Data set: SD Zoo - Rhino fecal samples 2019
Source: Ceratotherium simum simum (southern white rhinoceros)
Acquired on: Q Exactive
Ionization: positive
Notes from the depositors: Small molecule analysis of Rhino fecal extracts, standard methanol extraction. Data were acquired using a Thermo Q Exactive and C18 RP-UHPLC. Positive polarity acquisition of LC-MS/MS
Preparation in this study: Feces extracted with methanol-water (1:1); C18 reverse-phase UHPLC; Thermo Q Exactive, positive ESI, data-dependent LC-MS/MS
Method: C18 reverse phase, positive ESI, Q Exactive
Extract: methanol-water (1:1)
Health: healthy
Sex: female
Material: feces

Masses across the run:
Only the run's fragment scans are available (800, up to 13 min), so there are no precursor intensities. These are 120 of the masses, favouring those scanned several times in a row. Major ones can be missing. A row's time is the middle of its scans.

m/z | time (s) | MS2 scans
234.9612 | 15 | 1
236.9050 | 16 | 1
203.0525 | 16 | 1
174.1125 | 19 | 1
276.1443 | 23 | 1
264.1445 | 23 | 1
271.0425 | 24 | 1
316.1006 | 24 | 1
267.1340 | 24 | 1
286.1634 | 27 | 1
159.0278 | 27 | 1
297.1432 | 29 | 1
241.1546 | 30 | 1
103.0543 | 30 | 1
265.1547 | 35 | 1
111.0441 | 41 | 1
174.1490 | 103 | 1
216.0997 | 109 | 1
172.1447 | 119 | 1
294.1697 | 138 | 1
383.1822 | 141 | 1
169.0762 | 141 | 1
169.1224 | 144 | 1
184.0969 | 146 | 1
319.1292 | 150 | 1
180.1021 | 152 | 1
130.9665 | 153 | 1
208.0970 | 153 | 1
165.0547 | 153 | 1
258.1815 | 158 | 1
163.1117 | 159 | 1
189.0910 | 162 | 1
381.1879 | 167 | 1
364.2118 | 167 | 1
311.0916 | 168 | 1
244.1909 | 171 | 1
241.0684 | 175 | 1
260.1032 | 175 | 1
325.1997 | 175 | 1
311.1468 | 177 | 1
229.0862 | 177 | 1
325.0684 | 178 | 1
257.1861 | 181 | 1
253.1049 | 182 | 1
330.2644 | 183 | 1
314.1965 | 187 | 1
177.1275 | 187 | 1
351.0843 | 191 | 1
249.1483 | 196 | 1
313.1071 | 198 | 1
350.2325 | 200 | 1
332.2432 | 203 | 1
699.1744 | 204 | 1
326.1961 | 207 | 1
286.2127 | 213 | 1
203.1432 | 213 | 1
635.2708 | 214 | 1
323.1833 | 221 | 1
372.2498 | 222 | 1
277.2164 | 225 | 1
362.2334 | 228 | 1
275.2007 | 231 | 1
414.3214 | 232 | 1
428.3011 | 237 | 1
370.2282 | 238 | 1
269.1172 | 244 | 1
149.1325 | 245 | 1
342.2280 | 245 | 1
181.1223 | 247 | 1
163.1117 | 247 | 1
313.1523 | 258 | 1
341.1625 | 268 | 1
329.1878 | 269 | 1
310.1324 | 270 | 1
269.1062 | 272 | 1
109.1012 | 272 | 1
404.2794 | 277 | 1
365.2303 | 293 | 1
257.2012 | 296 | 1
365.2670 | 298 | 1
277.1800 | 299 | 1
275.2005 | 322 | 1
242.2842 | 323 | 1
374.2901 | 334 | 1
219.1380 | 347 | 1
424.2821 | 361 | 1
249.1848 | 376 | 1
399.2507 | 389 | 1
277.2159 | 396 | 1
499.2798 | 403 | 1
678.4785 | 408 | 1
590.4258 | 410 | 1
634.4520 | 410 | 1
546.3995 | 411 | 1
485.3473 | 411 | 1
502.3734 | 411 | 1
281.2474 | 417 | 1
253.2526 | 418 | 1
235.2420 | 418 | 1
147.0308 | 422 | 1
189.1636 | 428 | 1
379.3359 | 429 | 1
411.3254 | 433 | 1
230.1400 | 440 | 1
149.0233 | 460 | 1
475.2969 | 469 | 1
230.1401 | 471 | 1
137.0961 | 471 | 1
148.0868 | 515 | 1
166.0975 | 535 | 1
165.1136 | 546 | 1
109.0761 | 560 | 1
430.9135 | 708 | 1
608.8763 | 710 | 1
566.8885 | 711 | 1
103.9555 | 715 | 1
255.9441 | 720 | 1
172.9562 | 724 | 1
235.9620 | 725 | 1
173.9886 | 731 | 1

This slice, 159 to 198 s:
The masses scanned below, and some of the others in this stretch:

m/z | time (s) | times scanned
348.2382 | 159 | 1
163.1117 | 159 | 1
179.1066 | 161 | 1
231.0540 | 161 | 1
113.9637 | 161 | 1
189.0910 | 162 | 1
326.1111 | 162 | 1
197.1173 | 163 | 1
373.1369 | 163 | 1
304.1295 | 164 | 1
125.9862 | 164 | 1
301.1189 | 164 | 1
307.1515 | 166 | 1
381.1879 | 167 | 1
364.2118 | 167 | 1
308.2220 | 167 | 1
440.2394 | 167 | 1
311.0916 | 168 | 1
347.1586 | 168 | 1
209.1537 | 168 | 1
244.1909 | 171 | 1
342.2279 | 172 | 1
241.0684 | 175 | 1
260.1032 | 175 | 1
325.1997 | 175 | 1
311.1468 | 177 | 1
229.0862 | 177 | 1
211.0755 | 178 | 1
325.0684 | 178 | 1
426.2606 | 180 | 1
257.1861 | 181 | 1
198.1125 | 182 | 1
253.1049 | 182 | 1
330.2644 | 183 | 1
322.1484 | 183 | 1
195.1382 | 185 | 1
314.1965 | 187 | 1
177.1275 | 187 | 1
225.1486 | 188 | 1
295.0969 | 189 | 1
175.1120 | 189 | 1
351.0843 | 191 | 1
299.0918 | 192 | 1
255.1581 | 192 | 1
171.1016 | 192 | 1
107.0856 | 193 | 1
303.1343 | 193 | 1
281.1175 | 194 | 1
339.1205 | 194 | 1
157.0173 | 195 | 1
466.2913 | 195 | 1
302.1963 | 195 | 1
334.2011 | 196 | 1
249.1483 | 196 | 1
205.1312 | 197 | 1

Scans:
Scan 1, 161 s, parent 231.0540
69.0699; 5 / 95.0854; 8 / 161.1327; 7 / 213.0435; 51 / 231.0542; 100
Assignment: Likely metal adduct ion. This scan alone may not settle the call.

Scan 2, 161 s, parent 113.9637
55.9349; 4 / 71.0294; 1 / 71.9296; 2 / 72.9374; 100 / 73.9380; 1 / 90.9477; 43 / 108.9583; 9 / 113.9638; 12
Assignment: Reads as iron adduct ion (FeC2H4NO+).

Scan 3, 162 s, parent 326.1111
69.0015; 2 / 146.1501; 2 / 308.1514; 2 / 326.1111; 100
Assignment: Ion formula probably C15H17N3NaO4+. This ion alone may not settle the call.

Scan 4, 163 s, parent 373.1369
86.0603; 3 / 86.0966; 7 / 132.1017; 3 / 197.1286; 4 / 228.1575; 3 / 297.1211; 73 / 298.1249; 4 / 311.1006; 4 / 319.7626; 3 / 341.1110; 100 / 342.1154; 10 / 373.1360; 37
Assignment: Ion C17H22N2NaO6+, likely [M+Na]+ of C17H22N2O6; structure open. This ion alone may not settle the call.
Peaks: 373.1360 = C17H22N2NaO6+ precursor | 341.1110 = C16H18N2NaO5+ loss of CH4O | 311.1006 = C15H16N2NaO4+ loss of C2H6O2 | 297.1211 = C15H18N2NaO3+ loss of C2H4O3 | 197.1286 = C10H17N2O2+ | 86.0966 = C5H12N+

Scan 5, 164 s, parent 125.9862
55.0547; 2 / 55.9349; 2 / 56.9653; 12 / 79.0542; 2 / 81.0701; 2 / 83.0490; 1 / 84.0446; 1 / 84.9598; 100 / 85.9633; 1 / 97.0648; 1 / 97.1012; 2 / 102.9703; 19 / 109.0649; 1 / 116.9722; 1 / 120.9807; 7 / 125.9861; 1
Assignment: Reads as calcium adduct ion (CaC3H4NO2+).

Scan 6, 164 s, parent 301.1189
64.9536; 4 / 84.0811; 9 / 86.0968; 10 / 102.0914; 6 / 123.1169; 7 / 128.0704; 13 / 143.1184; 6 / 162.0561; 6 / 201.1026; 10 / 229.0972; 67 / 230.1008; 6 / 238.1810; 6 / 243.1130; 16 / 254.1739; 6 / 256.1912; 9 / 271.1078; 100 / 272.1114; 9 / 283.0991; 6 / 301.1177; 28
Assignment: Precursor loses CH2O to 271.1078. Fragments with one fitting formula: 143.1184 C7H15N2O+, 128.0704 C6H10NO2+, 123.1169 C9H15+, 102.0914 C5H12NO+, 86.0968 C5H12N+, 84.0811 C5H10N+. Formula candidates: C16H17N2O4+ 0.46.

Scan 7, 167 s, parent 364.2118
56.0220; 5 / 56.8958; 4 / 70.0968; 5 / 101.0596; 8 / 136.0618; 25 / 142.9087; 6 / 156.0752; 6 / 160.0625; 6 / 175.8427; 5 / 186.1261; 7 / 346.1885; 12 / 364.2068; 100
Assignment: Fragments with one fitting formula: 136.0618 C5H6N5+, 101.0596 C5H9O2+.

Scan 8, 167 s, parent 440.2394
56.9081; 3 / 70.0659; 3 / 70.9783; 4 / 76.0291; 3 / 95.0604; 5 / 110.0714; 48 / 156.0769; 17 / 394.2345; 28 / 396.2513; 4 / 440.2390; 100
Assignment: Ion formula probably C21H34N3O7+. Class: Carboxylic acids and derivatives.
Peaks: 440.2390 = C21H34N3O7+ precursor | 394.2345 = C20H32N3O5+ loss of CH2O2 | 156.0769 = C6H10N3O2+ | 110.0714 = C5H8N3+ | 95.0604 = C5H7N2+ | 70.0659 = C4H8N+

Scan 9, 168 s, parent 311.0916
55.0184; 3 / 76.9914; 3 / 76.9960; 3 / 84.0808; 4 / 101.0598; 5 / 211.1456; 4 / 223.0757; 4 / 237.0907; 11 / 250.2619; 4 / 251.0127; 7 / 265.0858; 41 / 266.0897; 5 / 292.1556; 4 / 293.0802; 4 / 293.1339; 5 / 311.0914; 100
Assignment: The ion is C18H15O5+. This scan alone may not settle the call.
Peaks: 311.0914 = C18H15O5+ precursor | 293.0802 = C18H13O4+ loss of H2O | 265.0858 = C17H13O3+ loss of CH2O2 | 237.0907 = C16H13O2+ loss of C2H2O3 | 223.0757 = C15H11O2+ loss of C3H4O3 | 55.0184 = C3H3O+

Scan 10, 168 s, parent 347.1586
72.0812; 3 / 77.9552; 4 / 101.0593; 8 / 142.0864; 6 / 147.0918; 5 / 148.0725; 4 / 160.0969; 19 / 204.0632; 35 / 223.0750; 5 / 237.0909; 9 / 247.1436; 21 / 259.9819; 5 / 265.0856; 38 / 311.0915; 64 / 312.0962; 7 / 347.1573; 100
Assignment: Fragments with one fitting formula: 160.0969 C7H14NO3+, 147.0918 C9H11N2+, 142.0864 C7H12NO2+, 72.0812 C4H10N+.

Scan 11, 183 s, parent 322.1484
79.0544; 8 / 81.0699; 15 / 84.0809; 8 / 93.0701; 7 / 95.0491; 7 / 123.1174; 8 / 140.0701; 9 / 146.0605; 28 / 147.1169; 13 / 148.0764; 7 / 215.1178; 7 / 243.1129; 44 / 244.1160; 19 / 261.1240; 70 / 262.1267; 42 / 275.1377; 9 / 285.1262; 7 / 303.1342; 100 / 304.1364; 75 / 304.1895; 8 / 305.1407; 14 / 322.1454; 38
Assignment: Ion formula probably C16H21N2O5+. The selected precursor is its M+1 isotope peak.

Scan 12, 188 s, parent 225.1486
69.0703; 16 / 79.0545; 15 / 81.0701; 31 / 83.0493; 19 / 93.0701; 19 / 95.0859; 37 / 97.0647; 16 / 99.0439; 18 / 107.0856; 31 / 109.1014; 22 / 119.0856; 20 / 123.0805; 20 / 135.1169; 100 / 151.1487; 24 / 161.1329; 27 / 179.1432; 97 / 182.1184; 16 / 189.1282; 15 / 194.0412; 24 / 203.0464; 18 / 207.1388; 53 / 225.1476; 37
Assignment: The ion is C13H21O3+.
Peaks: 225.1476 = C13H21O3+ precursor | 207.1388 = C13H19O2+ loss of H2O | 189.1282 = C13H17O+ loss of 2 H2O | 179.1432 = C12H19O+ loss of CH2O2 | 161.1329 = C12H17+ loss of CH2O2 + H2O | 151.1487 = C11H19+ loss of C2H2O3 | 135.1169 = C10H15+ loss of C3H6O3 | 123.0805 = C8H11O+ | 119.0856 = C9H11+ | 109.1014 = C8H13+ | 107.0856 = C8H11+ | 99.0439 = C5H7O2+ | 97.0647 = C6H9O+ | 95.0859 = C7H11+ | 93.0701 = C7H9+ | 83.0493 = C5H7O+ | 81.0701 = C6H9+ | 79.0545 = C6H7+ | 69.0703 = C5H9+

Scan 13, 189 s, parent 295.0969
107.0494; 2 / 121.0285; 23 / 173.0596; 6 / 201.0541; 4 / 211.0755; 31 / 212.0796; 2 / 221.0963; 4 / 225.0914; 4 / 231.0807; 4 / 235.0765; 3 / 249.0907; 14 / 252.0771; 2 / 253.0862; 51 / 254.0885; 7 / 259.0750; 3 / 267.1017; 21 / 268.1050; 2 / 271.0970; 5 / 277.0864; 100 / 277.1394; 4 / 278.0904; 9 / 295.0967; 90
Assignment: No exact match. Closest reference: Rabelomycin, CC1(O)CC(=O)c2c(cc(O)c3c2C(=O)c2cccc(O)c2C3=O)C1 ([M+H]+ 339.0863), shifted by -43.9898 (-CO2). Ion C18H15O4+, neutral C18H14O4. The formula is firmer than the structure.
Peaks: 295.0967 = C18H15O4+ precursor | 277.0864 = C18H13O3+ loss of H2O | 259.0750 = C18H11O2+ loss of 2 H2O | 253.0862 = C16H13O3+ loss of C2H2O | 249.0907 = C17H13O2+ loss of CH2O2 | 235.0765 = C16H11O2+ loss of C2H4O2 | 231.0807 = C17H11O+ loss of CH2O2 + H2O | 221.0963 = C16H13O+ loss of C2H2O3 | 211.0755 = C14H11O2+ loss of C4H4O2 | 173.0596 = C11H9O2+ | 121.0285 = C7H5O2+

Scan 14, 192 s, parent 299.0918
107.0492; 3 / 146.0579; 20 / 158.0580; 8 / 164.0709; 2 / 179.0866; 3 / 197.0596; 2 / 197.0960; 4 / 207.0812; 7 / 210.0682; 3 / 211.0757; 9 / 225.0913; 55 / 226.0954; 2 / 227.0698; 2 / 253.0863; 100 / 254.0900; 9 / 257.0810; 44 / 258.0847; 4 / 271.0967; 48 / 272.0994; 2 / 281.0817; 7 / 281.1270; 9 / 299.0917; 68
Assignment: The ion is C17H15O5+.
Peaks: 299.0917 = C17H15O5+ precursor | 281.0817 = C17H13O4+ loss of H2O | 271.0967 = C16H15O4+ loss of CO | 257.0810 = C15H13O4+ loss of C2H2O | 253.0863 = C16H13O3+ loss of CH2O2 | 225.0913 = C15H13O2+ loss of C2H2O3 | 211.0757 = C14H11O2+ loss of C3H4O3 | 207.0812 = C15H11O+ loss of C2H4O4

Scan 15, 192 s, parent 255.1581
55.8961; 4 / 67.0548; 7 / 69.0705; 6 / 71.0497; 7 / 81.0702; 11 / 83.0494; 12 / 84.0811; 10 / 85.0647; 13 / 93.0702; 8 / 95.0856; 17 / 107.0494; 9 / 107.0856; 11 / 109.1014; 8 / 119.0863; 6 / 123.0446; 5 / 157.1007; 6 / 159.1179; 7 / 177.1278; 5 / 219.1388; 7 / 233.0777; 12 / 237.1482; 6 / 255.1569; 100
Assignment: Precursor loses H2O to 237.1482, C6H10O4 to 109.1014. Fragments with one fitting formula: 123.0446 C7H7O2+, 109.1014 C8H13+, 107.0856 C8H11+, 107.0494 C7H7O+, 95.0856 C7H11+, 93.0702 C7H9+, 85.0647 C5H9O+, 84.0811 C5H10N+, 83.0494 C5H7O+, 81.0702 C6H9+, 71.0497 C4H7O+.

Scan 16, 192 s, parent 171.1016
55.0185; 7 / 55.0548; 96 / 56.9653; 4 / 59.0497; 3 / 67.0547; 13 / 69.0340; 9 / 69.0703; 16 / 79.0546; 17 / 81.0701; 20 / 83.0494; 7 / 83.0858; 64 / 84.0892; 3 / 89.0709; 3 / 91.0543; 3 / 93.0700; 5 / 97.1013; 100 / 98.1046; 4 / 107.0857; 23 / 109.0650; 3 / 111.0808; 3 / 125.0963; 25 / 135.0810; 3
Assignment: The ion is C9H15O3+. Class: Lactones.
Peaks: 125.0963 = C8H13O+ loss of CH2O2 | 107.0857 = C8H11+ loss of CH2O2 + H2O | 97.1013 = C7H13+ loss of C2H2O3 | 93.0700 = C7H9+ loss of C2H6O3 | 83.0858 = C6H11+ loss of C3H4O3 | 83.0494 = C5H7O+ loss of C4H8O2 | 81.0701 = C6H9+ loss of C3H6O3 | 79.0546 = C6H7+ loss of C3H8O3 | 69.0703 = C5H9+ | 69.0340 = C4H5O+ | 67.0547 = C5H7+ | 55.0548 = C4H7+ | 55.0185 = C3H3O+

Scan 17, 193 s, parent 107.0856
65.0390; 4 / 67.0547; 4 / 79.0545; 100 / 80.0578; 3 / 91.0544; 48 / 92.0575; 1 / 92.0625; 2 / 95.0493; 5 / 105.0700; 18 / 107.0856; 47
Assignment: The ion is C8H11+.
Peaks: 107.0856 = C8H11+ precursor | 91.0544 = C7H7+ loss of CH4 | 79.0545 = C6H7+ loss of C2H4 | 65.0390 = C5H5+ loss of C3H6

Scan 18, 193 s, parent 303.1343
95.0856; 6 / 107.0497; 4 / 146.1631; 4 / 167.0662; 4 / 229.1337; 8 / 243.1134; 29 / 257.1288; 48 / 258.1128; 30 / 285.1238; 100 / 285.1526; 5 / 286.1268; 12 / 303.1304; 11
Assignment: Ion C16H19N2O4+, likely [M+H]+ of C16H18N2O4; structure open.
Candidates for C16H18N2O4 [M+H]+, with the chance of each: 0.38 C=CC1=C(C)C(=CC2=C(C)C(CCC(=O)O)C(=O)N2)NC1=O | 0.35 C=CC1=C(C)C(=O)NC1=CC1=C(C)C(CCC(=O)O)C(=O)N1 | 0.27 other
Peaks: 285.1238 = C16H17N2O3+ loss of H2O | 258.1128 = C15H16NO3+ loss of CH3NO | 257.1288 = C15H17N2O2+ loss of CH2O2 | 243.1134 = C14H15N2O2+ loss of C2H4O2 | 229.1337 = C14H17N2O+ loss of C2H2O3 | 107.0497 = C7H7O+ | 95.0856 = C7H11+

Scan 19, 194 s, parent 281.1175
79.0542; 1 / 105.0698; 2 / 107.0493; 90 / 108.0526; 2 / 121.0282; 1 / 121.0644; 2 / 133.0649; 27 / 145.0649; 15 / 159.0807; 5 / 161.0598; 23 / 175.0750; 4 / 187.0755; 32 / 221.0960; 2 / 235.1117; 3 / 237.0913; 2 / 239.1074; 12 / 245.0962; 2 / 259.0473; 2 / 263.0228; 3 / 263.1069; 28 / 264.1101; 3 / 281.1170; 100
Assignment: The ion is C18H17O3+.
Peaks: 281.1170 = C18H17O3+ precursor | 263.1069 = C18H15O2+ loss of H2O | 239.1074 = C16H15O2+ loss of C2H2O | 187.0755 = C12H11O2+ loss of C6H6O | 161.0598 = C10H9O2+ | 159.0807 = C11H11O+ | 145.0649 = C10H9O+ | 133.0649 = C9H9O+ | 107.0493 = C7H7O+

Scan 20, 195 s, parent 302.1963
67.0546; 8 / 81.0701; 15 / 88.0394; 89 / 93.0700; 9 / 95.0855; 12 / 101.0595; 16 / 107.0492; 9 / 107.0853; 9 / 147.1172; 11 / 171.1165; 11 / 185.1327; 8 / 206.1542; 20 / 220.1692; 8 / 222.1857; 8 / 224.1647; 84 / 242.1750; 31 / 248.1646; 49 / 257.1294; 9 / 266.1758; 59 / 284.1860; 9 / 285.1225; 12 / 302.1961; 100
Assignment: Ion C15H28NO5+, likely [M+H]+ of C15H27NO5; structure open.
Peaks: 302.1961 = C15H28NO5+ precursor | 284.1860 = C15H26NO4+ loss of H2O | 266.1758 = C15H24NO3+ loss of 2 H2O | 248.1646 = C15H22NO2+ loss of 3 H2O | 242.1750 = C13H24NO3+ loss of C2H4O2 | 224.1647 = C13H22NO2+ loss of C2H6O3 | 222.1857 = C14H24NO+ loss of CH4O4 | 220.1692 = C14H22NO+ | 206.1542 = C13H20NO+ | 185.1327 = C14H17+ | 171.1165 = C13H15+ | 147.1172 = C11H15+ | 107.0853 = C8H11+ | 107.0492 = C7H7O+ | 101.0595 = C5H9O2+ | 95.0855 = C7H11+ | 93.0700 = C7H9+ | 88.0394 = C3H6NO2+ | 81.0701 = C6H9+ | 67.0546 = C5H7+

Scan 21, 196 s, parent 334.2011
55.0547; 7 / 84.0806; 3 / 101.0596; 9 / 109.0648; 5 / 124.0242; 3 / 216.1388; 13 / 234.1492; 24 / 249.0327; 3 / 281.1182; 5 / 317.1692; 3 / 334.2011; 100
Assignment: The ion is C19H28NO4+.
Peaks: 334.2011 = C19H28NO4+ precursor | 234.1492 = C14H20NO2+ | 216.1388 = C14H18NO+ | 109.0648 = C7H9O+ | 101.0596 = C5H9O2+ | 84.0806 = C5H10N+ | 55.0547 = C4H7+

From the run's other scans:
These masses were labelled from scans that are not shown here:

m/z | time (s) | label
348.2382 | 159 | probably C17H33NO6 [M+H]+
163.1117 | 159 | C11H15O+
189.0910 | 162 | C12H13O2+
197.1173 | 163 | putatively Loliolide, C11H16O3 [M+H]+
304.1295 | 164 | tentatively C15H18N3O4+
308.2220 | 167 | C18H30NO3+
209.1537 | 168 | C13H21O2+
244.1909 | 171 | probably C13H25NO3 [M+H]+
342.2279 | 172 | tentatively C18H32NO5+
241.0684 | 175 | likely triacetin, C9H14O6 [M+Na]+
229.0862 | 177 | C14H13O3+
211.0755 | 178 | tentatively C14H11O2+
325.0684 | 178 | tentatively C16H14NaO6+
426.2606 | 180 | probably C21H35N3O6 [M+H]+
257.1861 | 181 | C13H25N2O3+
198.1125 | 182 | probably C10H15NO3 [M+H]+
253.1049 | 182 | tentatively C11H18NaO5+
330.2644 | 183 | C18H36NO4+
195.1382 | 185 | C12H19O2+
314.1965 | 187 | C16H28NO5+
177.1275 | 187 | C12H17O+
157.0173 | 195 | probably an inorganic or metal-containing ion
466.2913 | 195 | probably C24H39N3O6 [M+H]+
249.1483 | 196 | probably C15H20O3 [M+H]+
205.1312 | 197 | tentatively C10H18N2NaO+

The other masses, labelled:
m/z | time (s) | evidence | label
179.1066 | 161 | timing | probably [M+H-H2O]+ of the molecule that gives 197.1173 (putatively Loliolide)
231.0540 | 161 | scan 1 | probably a metal adduct ion
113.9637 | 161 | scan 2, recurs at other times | probably an iron adduct ion (perhaps background, or a peak's tail)
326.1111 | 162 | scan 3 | tentatively C15H17N3NaO4+
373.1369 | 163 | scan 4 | probably C17H22N2O6 [M+Na]+
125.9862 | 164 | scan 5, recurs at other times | probably a calcium adduct ion (perhaps background, or a peak's tail)
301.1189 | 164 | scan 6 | unlabelled
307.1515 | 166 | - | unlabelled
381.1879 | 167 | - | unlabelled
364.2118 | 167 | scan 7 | unlabelled
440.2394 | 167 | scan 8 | tentatively C21H34N3O7+
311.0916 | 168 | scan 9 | probably C18H15O5+
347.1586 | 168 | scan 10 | unlabelled
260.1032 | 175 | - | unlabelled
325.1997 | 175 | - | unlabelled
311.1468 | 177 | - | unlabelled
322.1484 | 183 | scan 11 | perhaps an isotope peak of C16H21N2O5+
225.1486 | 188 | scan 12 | C13H21O3+
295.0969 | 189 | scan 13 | probably C18H14O4 [M+H]+
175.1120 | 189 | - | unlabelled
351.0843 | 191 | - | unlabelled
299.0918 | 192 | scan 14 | C17H15O5+
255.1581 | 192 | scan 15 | unlabelled
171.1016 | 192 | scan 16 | C9H15O3+
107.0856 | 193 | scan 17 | C8H11+
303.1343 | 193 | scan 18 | probably C16H18N2O4 [M+H]+
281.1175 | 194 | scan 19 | C18H17O3+
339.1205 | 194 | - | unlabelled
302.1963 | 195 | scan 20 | probably C15H27NO5 [M+H]+
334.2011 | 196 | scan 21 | C19H28NO4+

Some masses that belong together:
- At 163 s, 2 masses probably come from one molecule, putatively Loliolide (C11H16O3): 197.1173 [M+H]+ and 179.1066 [M+H-H2O]+.